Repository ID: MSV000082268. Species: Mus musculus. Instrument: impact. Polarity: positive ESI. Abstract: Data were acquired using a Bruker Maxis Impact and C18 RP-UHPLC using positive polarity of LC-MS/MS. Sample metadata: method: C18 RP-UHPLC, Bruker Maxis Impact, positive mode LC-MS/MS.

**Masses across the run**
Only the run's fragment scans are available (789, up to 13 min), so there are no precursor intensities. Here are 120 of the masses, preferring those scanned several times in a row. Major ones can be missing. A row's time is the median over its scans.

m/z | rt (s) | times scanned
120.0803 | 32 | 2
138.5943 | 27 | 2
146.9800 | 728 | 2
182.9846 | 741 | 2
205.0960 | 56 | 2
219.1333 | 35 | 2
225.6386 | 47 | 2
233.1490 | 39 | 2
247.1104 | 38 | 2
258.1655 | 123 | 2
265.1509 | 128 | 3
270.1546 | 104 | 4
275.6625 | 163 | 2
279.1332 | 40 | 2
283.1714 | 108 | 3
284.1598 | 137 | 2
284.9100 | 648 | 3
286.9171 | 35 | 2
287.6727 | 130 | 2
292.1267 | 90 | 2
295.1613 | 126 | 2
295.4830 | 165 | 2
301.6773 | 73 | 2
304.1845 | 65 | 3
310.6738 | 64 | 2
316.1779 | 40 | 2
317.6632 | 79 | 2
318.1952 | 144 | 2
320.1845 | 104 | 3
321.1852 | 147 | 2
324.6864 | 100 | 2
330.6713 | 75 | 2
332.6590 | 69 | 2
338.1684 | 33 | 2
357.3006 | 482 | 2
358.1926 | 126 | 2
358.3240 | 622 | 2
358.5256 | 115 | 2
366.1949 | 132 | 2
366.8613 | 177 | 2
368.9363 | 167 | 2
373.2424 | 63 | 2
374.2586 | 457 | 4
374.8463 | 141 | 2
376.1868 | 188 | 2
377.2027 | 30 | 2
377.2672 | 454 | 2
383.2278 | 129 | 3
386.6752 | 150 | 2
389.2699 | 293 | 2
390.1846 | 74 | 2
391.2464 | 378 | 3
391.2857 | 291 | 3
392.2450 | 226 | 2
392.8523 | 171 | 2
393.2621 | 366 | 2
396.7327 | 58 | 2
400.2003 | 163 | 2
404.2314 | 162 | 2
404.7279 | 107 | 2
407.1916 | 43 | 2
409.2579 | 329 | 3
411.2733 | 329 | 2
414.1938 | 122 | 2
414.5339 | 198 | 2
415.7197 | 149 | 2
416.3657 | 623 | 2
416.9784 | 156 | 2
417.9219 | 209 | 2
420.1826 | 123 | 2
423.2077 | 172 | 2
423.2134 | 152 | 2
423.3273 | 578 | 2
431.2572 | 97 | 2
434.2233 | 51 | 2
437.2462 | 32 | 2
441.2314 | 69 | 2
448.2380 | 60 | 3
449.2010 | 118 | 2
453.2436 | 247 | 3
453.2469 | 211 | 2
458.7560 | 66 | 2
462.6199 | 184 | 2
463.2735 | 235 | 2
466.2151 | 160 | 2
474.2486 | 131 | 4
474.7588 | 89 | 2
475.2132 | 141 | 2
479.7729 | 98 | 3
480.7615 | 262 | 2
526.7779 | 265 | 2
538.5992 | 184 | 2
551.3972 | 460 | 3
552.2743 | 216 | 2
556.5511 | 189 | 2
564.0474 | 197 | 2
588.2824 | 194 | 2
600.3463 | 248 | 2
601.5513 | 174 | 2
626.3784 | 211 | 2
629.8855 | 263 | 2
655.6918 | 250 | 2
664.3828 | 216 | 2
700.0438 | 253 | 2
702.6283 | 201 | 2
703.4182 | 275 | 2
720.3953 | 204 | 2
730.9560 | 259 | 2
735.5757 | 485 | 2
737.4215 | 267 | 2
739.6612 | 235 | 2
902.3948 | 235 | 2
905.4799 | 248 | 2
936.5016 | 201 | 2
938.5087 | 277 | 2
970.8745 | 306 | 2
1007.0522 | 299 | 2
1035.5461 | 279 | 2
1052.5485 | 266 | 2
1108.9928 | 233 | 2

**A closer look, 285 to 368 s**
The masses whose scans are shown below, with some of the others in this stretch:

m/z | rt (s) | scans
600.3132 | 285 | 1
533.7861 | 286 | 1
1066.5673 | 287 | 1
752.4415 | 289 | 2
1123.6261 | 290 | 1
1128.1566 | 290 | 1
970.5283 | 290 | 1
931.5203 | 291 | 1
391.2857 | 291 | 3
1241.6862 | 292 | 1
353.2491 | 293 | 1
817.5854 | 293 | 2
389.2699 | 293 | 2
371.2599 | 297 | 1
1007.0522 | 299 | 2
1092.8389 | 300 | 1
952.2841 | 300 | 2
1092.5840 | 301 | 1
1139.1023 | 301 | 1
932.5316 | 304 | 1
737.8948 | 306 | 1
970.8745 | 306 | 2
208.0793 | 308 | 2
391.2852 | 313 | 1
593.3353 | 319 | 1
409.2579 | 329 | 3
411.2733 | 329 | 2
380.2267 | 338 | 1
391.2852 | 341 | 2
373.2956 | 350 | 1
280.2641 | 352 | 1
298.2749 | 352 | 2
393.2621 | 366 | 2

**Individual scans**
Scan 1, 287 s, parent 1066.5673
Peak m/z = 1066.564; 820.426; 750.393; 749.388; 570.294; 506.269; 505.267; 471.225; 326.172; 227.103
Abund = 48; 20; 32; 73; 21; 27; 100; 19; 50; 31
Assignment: Ion C56H76N9O12+, likely [M+H]+ of C56H75N9O12; structure open. Class: Carboxylic acids and derivatives.
Candidates for C56H75N9O12 [M+H]+, with the chance of each: COC(=O)C(Cc1ccccc1)NC(=O)C(NC(=O)C(CCC(=O)O)NC(=O)C1CCCN1C(=O)C(Cc1ccccc1)NC(=O)C1CCCN1C(=O)C(C)NC(=O)C(NC(=O)C(N)Cc1ccccc1)C(C)C)C(C)C (in silico) (15%); something else (85%)

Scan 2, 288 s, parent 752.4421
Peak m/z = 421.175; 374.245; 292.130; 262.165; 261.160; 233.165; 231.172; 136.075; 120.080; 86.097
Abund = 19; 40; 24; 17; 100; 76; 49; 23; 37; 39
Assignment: By mass alone: 86.097 C5H12N+. Often a marker: 86.097 (leucine or isoleucine immonium); isomers are possible.

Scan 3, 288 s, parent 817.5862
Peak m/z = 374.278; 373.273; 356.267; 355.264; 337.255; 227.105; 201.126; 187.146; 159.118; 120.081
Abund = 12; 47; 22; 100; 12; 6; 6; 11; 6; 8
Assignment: Composition C48H81O10+; not identified further. This scan alone may not settle the call.
Peak formulas, by exact mass: 373.273 C24H37O3+; 355.264 C24H35O2+; 337.255 C24H33O+; 159.118 C12H15+

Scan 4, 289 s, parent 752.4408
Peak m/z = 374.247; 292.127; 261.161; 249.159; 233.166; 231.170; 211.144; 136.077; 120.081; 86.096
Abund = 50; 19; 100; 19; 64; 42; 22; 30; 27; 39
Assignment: By mass alone: 136.077 C8H10NO+, 86.096 C5H12N+. Often a marker: 136.077 (tyrosine immonium), 86.096 (leucine or isoleucine immonium); isomers are possible.

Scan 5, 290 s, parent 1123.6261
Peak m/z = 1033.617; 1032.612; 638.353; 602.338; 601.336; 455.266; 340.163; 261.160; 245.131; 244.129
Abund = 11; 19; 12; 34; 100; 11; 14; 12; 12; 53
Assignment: No annotation.

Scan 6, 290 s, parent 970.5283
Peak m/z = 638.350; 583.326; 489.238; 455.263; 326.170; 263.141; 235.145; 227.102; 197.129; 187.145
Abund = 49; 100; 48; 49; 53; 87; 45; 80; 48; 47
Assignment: No annotation.

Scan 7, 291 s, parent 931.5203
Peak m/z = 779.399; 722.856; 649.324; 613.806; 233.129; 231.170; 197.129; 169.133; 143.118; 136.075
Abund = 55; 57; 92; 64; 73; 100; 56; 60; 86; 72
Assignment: Not annotated.

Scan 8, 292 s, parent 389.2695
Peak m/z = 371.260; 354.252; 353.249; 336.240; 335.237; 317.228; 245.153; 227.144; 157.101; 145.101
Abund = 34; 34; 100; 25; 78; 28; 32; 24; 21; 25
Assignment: [M+H-H2O]+ of C24H38O5; best candidate, uncertain: 7-Ketodeoxycholic acid, CC(CCC(=O)O)C1CCC2C3C(=O)CC4CC(O)CCC4(C)C3CC(O)C12C. Class: Steroids and steroid derivatives.
Candidates, with the chance of each: 7-Ketodeoxycholic acid, CC(CCC(=O)O)C1CCC2C3C(=O)CC4CC(O)CCC4(C)C3CC(O)C12C as [M+H-H2O]+ (63%); CC(CCC(=O)O)C1CCC2C3=CCC4CC(O)CCC4(C)C3=CC(O)C21C as [M+H]+ (4%); something else (33%)
Peak formulas, by exact mass: 371.260 C24H35O3+ (H2O lost); 353.249 C24H33O2+ (2 H2O lost); 335.237 C24H31O+ (3 H2O lost); 317.228 C24H29+; 245.153 C16H21O2+; 227.144 C16H19O+; 157.101 C12H13+; 145.101 C11H13+

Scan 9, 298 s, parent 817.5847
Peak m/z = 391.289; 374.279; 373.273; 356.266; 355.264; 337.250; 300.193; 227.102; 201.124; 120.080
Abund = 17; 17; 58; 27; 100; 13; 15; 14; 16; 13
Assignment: Unassigned.

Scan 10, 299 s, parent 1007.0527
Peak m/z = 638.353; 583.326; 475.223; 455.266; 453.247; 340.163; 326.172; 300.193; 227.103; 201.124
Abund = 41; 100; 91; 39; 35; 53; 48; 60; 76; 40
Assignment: No annotation.

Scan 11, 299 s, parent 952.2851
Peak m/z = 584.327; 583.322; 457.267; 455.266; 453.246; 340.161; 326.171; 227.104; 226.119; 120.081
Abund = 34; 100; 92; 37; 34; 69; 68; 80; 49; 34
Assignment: No annotation.

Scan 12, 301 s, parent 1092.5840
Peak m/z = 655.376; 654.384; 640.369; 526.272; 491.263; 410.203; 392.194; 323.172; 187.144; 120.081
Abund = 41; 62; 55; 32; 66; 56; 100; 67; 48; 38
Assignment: Unknown.

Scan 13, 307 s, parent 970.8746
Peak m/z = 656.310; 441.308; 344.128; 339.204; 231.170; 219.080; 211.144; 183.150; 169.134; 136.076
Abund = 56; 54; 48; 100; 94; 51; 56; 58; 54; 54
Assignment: By mass alone: 169.134 C9H17N2O+, 136.076 C8H10NO+. Often a marker: 136.076 (tyrosine immonium); isomers are possible.

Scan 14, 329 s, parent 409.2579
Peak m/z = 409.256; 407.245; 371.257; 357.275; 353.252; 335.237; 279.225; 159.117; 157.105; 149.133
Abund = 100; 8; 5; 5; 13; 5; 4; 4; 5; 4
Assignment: Ion formula probably C23H37O6+.

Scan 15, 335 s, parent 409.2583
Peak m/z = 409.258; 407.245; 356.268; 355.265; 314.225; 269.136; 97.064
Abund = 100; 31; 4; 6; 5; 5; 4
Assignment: Ranked ion formulas (unconfirmed): C23H37O6+ 0.22.

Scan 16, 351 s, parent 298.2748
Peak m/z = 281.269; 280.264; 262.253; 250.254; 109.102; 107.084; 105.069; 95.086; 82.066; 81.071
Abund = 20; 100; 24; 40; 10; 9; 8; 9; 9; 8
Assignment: A weak lead: SPB 18:2;O2, C18H35NO2, [M+H]+.
Peak formulas, by exact mass: 280.264 C18H34NO+ (H2O lost); 262.253 C18H32N+ (2 H2O lost); 250.254 C17H32N+ (CH4O2 lost); 109.102 C8H13+; 105.069 C8H9+; 95.086 C7H11+; 82.066 C5H8N+; 81.071 C6H9+

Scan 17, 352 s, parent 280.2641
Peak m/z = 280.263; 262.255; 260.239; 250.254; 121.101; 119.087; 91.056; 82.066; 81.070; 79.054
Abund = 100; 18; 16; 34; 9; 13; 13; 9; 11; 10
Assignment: Comes out with scan 16, and the two masses fit one molecule, C18H35NO2, as [M+H]+ there and [M+H-H2O]+ here. A weak lead: SPB 18:2;O2, C18H35NO2, [M+H-H2O]+.
Peak formulas, by exact mass: 280.263 C18H34NO+ precursor; 262.255 C18H32N+ (H2O lost); 250.254 C17H32N+ (CH2O lost); 121.101 C9H13+; 81.070 C6H9+; 79.054 C6H7+

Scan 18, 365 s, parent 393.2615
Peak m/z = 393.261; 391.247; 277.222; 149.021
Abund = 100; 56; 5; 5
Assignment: Ion formula probably C21H38NaO5+. This scan alone may not settle the call.

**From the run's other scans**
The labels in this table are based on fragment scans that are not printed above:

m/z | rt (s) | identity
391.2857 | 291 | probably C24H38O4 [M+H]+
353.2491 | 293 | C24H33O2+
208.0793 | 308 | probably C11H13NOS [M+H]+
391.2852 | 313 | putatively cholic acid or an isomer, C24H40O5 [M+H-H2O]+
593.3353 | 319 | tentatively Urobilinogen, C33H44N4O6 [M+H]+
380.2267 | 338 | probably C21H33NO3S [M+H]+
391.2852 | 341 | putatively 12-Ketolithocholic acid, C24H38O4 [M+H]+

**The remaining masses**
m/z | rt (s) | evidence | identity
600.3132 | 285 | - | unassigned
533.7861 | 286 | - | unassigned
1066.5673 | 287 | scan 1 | probably C56H75N9O12 [M+H]+
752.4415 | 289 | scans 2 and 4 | unassigned
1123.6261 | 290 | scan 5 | unassigned
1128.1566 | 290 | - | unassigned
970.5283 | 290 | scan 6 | unassigned
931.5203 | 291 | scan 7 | unassigned
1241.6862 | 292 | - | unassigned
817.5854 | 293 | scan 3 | probably C48H81O10+
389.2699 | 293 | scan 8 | tentatively 7-Ketodeoxycholic acid, C24H38O5 [M+H-H2O]+
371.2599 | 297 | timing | probably [M+H-2H2O]+ of the molecule that gives 389.2699 (tentatively 7-Ketodeoxycholic acid)
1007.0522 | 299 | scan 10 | unassigned
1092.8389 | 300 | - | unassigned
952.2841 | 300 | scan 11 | unassigned
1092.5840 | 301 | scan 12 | unassigned
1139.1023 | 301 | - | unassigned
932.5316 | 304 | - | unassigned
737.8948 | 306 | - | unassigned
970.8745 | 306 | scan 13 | unassigned
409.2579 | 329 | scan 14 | tentatively C23H37O6+
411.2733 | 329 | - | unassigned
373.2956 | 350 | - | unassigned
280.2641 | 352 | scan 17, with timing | probably [M+H-H2O]+ of the molecule that gives 298.2749 (tentatively SPB 18:2;O2)
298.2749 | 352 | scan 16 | tentatively SPB 18:2;O2, C18H35NO2 [M+H]+
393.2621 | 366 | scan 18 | tentatively C21H38NaO5+

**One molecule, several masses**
- At 293 s, 2 masses probably come from one molecule, tentatively 7-Ketodeoxycholic acid (C24H38O5): 389.2699 [M+H-H2O]+ and 371.2599 [M+H-2H2O]+.
- At 352 s, 2 masses probably come from one molecule, tentatively SPB 18:2;O2 (C18H35NO2): 298.2749 [M+H]+ and 280.2641 [M+H-H2O]+.